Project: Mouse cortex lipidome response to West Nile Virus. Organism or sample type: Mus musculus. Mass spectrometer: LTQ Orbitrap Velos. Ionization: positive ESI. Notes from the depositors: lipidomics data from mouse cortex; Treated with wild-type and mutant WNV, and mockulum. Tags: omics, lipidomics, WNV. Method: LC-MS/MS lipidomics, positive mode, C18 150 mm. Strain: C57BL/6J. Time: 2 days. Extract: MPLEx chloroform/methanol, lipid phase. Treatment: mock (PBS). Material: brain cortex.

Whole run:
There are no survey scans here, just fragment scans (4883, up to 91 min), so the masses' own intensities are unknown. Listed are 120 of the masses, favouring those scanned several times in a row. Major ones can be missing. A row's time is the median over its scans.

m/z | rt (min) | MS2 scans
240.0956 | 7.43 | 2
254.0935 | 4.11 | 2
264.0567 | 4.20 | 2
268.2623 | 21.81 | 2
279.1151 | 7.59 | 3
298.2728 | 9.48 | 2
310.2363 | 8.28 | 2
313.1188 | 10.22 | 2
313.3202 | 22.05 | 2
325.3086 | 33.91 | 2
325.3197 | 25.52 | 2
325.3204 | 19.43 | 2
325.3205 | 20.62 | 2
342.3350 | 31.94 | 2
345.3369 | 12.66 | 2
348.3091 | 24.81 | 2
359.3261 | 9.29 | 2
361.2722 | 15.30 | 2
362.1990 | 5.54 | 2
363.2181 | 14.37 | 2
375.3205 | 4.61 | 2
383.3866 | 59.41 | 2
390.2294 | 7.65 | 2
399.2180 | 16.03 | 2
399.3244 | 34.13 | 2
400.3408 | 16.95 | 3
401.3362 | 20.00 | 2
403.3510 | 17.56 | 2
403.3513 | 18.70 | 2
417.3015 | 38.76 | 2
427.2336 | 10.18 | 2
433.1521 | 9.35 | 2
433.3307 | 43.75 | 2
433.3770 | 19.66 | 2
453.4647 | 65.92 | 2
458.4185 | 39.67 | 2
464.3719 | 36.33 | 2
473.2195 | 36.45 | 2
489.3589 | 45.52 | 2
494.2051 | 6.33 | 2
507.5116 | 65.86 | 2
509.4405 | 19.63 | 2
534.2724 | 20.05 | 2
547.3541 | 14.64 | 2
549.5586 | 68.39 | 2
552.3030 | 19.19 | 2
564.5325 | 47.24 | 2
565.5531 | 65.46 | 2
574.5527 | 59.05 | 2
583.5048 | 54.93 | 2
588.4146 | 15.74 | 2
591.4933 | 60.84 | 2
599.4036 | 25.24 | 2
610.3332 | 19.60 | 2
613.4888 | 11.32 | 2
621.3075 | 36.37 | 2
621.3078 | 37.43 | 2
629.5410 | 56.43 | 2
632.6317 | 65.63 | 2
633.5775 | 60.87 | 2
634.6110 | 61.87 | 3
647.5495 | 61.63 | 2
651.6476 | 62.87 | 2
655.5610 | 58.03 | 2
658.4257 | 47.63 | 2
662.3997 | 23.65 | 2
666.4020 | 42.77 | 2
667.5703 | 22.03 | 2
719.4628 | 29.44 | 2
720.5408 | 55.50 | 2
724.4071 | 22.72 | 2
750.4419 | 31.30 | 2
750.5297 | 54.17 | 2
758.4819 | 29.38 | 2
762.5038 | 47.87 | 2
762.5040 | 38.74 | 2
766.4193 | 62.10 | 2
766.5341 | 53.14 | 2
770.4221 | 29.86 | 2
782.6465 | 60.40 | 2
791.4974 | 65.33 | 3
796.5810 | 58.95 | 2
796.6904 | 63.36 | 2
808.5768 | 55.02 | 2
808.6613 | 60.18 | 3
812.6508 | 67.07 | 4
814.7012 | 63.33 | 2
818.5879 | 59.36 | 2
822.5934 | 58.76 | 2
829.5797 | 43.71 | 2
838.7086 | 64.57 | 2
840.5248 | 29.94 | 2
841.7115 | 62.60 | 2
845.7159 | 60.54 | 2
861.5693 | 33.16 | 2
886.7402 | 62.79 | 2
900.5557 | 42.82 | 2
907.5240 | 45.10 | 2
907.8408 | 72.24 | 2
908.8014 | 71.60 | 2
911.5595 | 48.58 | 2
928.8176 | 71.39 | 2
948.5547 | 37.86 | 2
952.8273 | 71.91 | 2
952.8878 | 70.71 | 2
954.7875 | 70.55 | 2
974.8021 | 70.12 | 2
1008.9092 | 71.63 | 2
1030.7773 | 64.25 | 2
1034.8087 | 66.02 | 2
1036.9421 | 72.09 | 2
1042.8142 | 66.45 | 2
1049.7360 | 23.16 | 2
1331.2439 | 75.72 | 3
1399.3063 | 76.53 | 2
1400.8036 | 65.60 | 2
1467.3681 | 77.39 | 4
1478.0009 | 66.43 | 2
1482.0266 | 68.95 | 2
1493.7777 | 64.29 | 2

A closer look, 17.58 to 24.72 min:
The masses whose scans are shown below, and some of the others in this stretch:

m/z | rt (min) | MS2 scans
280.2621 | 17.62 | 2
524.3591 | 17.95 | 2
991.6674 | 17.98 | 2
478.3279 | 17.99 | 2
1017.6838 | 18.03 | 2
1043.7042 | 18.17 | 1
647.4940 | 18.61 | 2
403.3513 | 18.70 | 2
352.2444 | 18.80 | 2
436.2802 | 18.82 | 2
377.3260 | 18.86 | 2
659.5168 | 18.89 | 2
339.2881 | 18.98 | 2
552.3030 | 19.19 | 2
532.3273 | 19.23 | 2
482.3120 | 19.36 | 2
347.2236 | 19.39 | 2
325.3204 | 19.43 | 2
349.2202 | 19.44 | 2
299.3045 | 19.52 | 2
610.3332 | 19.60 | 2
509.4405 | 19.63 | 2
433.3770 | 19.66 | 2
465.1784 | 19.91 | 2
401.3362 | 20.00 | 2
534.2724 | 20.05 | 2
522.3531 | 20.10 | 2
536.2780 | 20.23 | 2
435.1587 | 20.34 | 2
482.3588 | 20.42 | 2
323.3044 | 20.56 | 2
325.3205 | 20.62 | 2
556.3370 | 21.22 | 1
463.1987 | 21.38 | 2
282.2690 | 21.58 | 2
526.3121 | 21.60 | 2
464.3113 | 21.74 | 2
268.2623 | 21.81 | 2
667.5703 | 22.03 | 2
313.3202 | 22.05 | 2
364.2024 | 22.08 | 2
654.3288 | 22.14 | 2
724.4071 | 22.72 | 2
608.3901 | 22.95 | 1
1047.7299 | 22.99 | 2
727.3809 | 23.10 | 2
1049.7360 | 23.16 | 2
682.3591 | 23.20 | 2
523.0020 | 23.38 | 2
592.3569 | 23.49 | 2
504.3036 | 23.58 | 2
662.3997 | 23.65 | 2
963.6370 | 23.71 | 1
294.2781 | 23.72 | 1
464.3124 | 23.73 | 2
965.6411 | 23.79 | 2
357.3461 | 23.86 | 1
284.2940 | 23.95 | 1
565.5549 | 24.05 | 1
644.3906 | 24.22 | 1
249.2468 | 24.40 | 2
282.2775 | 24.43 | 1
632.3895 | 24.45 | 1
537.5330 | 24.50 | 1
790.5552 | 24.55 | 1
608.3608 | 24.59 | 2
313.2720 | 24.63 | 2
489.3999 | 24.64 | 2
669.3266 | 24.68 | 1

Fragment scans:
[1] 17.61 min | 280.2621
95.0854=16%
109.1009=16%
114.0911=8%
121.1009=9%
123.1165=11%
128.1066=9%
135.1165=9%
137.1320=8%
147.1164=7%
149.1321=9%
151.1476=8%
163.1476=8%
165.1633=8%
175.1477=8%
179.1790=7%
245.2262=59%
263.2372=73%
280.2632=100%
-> Probably FA 18:2 amide, C18H33NO, as [M+H]+. Estimated probability 0.75.
Peaks:
95.0854: C7H11+ (C11H23NO lost)
109.1009: C8H13+ (C10H21NO lost)
114.0911: C6H12NO+ (C12H22 lost)
121.1009: C9H13+ (C9H21NO lost)
123.1165: C9H15+ (C9H19NO lost)
128.1066: C7H14NO+ (C11H20 lost)
135.1165: C10H15+ (C8H19NO lost)
137.1320: C10H17+ (C8H17NO lost)
147.1164: C11H15+
149.1321: C11H17+ (C7H17NO lost)
151.1476: C11H19+ (C7H15NO lost)
163.1476: C12H19+ (C6H15NO lost)
165.1633: C12H21+ (C6H13NO lost)
179.1790: C13H23+ (C5H11NO lost)
245.2262: C18H29+ (H2O + NH3 lost)
263.2372: C18H31O+ (NH3 lost)
280.2632: precursor

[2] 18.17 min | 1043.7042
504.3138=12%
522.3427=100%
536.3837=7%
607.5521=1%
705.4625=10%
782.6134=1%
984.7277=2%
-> Best ion formula, uncertain: C52H105N2O14P2+. Another ion of the same compound would help confirm this. Much of the strong signal is not assigned to this ion.

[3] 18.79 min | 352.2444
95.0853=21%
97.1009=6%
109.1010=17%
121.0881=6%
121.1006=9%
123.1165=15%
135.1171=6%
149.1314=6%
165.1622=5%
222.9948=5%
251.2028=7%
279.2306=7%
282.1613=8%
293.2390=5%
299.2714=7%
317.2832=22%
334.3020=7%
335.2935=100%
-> By mass alone: 149.1314 C11H17+, 135.1171 C10H15+, 123.1165 C9H15+, 121.1006 C9H13+, 109.1010 C8H13+, 97.1009 C7H13+, 95.0853 C7H11+.

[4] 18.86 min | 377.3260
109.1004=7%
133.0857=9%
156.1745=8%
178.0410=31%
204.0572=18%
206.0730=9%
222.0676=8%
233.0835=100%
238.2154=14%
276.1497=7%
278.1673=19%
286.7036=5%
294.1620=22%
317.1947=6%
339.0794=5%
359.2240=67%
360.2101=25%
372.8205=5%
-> By mass alone: 156.1745 C10H22N+, 133.0857 C6H13O3+, 109.1004 C8H13+.

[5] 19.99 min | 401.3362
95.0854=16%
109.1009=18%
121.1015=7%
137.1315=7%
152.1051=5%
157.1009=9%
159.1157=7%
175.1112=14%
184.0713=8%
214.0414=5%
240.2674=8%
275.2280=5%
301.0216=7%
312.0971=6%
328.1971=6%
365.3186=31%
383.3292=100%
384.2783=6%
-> By mass alone: 157.1009 C12H13+, 137.1315 C10H17+, 121.1015 C9H13+, 109.1009 C8H13+, 95.0854 C7H11+. Candidate ion formulas, none certain: C25H46NaO2+, score 0.17.

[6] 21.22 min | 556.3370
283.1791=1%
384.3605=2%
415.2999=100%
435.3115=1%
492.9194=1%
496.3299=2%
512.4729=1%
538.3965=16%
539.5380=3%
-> A weak lead: LPE 24:5, C29H50NO7P, [M+H]+. A better scan would help confirm this. Estimated probability 0.68.

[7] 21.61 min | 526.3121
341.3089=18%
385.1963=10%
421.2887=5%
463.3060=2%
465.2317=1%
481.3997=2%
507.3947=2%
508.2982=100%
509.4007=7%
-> The ion is C24H49NO9P+. A better scan would help confirm this.

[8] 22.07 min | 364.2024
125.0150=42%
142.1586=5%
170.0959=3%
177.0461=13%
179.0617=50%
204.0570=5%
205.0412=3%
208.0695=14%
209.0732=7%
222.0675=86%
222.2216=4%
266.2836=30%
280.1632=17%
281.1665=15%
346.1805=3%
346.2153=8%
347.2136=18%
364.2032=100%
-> Best ion formula, uncertain: C21H31ClNO2+. Estimated probability 0.53.
Peaks:
125.0150: C7H6Cl+
142.1586: C9H20N+
177.0461: C11H10Cl+ (C10H21NO2 lost)
179.0617: C11H12Cl+ (C10H19NO2 lost)
204.0570: C12H11ClN+ (C9H20O2 lost)
209.0732: C12H14ClO+ (C9H17NO lost)
222.0675: C12H13ClNO+ (C9H18O lost)
222.2216: C15H28N+ (C6H3ClO2 lost)
281.1665: C17H26ClO+ (C4H5NO lost)
364.2032: precursor

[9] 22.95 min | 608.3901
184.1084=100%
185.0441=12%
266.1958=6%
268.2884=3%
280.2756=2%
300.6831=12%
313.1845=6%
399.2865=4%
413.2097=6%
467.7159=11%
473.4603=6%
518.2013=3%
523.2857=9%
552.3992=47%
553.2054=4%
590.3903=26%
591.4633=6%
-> Candidate ion formulas, none certain: C30H59NO9P+, score 0.33.

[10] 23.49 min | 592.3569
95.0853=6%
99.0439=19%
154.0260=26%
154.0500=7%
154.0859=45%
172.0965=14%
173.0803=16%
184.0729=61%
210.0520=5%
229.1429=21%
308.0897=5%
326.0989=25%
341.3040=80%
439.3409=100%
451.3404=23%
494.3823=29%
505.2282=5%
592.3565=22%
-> Losses from the precursor: H3PO4 to 494.3823, C2H8NO4P to 451.3404. By mass alone: 172.0965 C8H14NO3+, 154.0859 C8H12NO2+, 154.0500 C7H8NO3+, 99.0439 C5H7O2+, 95.0853 C7H11+. Candidate ion formulas, none certain: C29H55NO9P+, score 0.32; C31H50N3O8+, score 0.24.

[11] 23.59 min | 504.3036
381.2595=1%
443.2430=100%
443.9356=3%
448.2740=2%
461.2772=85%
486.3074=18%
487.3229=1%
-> The ion is C23H48NNaO7P+. A better scan would help confirm this. Much of the strong signal is not assigned to this ion.

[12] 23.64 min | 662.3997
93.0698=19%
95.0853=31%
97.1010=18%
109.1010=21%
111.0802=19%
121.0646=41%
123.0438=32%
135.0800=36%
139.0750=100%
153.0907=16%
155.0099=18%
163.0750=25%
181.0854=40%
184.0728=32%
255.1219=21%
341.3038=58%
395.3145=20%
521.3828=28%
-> Losses from the precursor: C2H8NO4P to 521.3828. By mass alone: 123.0438 C7H7O2+, 121.0646 C8H9O+, 111.0802 C7H11O+, 109.1010 C8H13+, 97.1010 C7H13+, 95.0853 C7H11+, 93.0698 C7H9+. Candidate ion formulas, none certain: C33H61NO10P+, score 0.33.

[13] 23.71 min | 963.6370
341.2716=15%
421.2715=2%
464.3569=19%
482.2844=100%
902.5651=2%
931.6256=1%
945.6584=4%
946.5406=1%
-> The ion is C46H97N2O14P2+. A better scan would help confirm this.

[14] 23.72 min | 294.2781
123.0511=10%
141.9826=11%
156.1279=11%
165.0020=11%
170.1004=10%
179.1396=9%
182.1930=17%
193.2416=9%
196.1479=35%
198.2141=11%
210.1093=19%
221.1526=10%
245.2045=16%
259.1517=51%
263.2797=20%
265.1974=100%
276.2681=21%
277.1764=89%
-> Best ion formula, uncertain: C19H36NO+. Much of the strong signal is not assigned to this ion.

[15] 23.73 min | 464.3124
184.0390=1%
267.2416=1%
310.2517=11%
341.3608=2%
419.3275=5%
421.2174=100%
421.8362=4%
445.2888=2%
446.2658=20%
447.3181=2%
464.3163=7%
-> The ion is C23H47NO6P+. A better scan would help confirm this. Much of the strong signal is not assigned to this ion.

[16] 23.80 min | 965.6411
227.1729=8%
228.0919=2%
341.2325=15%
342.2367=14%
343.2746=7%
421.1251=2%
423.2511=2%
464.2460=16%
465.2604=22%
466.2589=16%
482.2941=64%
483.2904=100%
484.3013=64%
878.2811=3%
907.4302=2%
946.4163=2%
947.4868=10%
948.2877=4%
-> Best ion formula, uncertain: C46H97N2O14P2+. The selected precursor is its M+2 isotope peak. Estimated probability 0.72.

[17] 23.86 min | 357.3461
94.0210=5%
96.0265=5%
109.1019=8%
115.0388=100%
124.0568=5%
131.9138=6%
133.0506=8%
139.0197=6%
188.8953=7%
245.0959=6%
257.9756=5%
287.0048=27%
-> By mass alone: 133.0506 C6H5N4+, 115.0388 C5H7O3+.

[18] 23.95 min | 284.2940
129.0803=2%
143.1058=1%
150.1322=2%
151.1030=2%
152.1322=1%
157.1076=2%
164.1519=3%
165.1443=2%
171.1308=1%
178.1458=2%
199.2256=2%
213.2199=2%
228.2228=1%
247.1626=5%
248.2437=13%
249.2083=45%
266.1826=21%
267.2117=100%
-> Best ion formula, uncertain: C18H38NO+. Much of the strong signal is not assigned to this ion.

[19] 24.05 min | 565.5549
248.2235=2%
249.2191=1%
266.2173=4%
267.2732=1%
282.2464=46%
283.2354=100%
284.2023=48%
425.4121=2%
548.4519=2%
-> Best ion formula, uncertain: C36H71N2O2+. The selected precursor is its M+2 isotope peak.

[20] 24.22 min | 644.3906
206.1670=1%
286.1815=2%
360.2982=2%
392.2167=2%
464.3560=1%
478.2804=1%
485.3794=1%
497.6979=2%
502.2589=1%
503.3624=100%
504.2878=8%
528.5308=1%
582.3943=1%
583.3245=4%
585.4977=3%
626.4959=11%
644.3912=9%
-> Best ion formula, uncertain: C33H59NO9P+. Estimated probability 0.83. Likely class: Glycerophospholipids. A better scan would help confirm this.
Peaks:
503.3624: C31H52O3P+ (C2H7NO6 lost)
644.3912: precursor

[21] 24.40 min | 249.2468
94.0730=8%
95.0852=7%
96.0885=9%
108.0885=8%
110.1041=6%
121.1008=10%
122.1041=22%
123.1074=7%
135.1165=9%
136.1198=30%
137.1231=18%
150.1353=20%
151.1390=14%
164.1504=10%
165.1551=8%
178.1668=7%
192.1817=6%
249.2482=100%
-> Not annotated.

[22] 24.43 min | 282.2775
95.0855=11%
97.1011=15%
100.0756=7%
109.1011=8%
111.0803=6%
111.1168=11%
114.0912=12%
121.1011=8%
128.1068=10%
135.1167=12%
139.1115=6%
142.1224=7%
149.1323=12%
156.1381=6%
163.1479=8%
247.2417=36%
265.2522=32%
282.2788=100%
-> A weak lead: FA 18:1 amide, C18H35NO, [M+H]+. Estimated probability 0.53.
Peaks:
95.0855: C7H11+ (C11H25NO lost)
97.1011: C7H13+ (C11H23NO lost)
100.0756: C5H10NO+ (C13H26 lost)
109.1011: C8H13+ (C10H23NO lost)
111.0803: C7H11O+ (C11H25N lost)
111.1168: C8H15+ (C10H21NO lost)
114.0912: C6H12NO+ (C12H24 lost)
121.1011: C9H13+
128.1068: C7H14NO+ (C11H22 lost)
135.1167: C10H15+
139.1115: C9H15O+ (C9H21N lost)
142.1224: C8H16NO+ (C10H20 lost)
149.1323: C11H17+
156.1381: C9H18NO+ (C9H18 lost)
247.2417: C18H31+ (H2O + NH3 lost)
265.2522: C18H33O+ (NH3 lost)
282.2788: precursor

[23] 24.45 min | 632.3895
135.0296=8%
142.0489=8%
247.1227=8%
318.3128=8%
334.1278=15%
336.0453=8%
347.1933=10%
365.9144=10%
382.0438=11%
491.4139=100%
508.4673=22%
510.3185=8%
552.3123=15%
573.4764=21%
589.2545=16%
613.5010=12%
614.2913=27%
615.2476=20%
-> The ion is C32H59NO9P+. A better scan would help confirm this.

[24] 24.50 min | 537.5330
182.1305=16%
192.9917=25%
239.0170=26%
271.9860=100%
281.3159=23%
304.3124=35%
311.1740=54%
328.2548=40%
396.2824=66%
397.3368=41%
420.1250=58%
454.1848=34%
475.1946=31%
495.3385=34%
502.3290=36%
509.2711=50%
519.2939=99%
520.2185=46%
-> Reads as siloxane background ion. A better scan would help confirm this. Estimated probability 0.93.

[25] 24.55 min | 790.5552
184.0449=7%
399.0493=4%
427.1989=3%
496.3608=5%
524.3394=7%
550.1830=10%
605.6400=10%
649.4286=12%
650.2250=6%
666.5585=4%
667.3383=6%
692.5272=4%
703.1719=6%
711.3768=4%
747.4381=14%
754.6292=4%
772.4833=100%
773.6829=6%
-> Best ion formula, uncertain: C42H81NO10P+. Much of the strong signal is not assigned to this ion.

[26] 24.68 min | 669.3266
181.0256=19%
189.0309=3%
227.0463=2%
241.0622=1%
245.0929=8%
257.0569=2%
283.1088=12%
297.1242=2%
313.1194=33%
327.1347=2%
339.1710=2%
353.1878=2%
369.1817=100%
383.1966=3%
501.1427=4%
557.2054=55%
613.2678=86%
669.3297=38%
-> Losses from the precursor: C4H8 to 613.2678. Candidate ion formulas, none certain: C41H46N2NaO5+, score 0.23.

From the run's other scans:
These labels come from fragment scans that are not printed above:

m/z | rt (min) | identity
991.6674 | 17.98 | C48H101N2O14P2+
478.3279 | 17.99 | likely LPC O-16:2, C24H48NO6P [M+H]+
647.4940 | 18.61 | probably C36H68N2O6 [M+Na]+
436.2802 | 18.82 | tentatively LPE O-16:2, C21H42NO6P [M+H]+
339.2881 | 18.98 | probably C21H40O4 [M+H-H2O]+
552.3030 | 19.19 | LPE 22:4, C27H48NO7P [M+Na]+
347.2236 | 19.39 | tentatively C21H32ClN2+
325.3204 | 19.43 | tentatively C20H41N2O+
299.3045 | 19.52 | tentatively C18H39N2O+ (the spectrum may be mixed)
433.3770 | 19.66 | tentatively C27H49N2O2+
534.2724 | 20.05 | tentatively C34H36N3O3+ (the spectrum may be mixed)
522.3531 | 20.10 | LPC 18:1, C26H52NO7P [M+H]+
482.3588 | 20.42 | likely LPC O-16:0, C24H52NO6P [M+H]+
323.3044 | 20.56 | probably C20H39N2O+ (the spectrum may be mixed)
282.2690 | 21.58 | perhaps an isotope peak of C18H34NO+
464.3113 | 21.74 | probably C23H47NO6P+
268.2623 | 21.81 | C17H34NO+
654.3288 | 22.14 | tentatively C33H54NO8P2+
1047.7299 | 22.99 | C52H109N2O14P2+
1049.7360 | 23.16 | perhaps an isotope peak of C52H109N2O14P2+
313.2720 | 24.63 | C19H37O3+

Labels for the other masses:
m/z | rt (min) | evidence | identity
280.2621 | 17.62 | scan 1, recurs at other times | likely FA 18:2 amide, C18H33NO [M+H]+ (perhaps background, or a peak's tail)
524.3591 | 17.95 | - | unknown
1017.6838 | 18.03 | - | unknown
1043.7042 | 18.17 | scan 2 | tentatively C52H105N2O14P2+ (the spectrum may be mixed)
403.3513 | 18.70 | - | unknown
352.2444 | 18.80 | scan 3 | unknown
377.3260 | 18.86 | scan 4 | unknown
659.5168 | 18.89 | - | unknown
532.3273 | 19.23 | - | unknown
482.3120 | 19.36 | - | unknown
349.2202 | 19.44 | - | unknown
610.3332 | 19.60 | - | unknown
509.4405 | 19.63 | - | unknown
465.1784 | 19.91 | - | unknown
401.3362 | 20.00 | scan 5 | unknown
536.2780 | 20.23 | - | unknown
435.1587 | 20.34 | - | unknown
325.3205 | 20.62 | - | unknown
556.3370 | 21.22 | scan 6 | tentatively LPE 24:5, C29H50NO7P [M+H]+
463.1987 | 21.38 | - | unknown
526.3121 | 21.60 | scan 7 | probably C24H49NO9P+
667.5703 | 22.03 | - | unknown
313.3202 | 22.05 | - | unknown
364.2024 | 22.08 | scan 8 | tentatively C21H31ClNO2+
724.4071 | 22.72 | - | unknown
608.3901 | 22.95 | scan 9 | unknown
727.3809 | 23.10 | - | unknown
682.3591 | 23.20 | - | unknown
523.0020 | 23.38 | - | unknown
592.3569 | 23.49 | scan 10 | unknown
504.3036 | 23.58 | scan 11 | probably C23H48NNaO7P+ (the spectrum may be mixed)
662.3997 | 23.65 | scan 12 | unknown
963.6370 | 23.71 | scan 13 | probably C46H97N2O14P2+
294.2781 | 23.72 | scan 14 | tentatively C19H36NO+ (the spectrum may be mixed)
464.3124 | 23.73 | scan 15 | probably C23H47NO6P+ (the spectrum may be mixed)
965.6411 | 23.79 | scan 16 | perhaps an isotope peak of C46H97N2O14P2+
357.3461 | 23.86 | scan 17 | unknown
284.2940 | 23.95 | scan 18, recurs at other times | tentatively C18H38NO+ (the spectrum may be mixed) (perhaps background, or a peak's tail)
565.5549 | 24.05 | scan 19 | perhaps an isotope peak of C36H71N2O2+
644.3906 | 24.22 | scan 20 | tentatively C33H59NO9P+
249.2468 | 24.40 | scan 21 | unknown
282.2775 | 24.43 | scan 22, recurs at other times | tentatively FA 18:1 amide, C18H35NO [M+H]+, usually a lab contaminant (perhaps background, or a peak's tail)
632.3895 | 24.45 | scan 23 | probably C32H59NO9P+
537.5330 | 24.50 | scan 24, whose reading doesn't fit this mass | unknown
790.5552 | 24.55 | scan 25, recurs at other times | tentatively C42H81NO10P+ (the spectrum may be mixed) (perhaps background, or a peak's tail)
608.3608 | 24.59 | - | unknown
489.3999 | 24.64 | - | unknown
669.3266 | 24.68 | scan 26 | unknown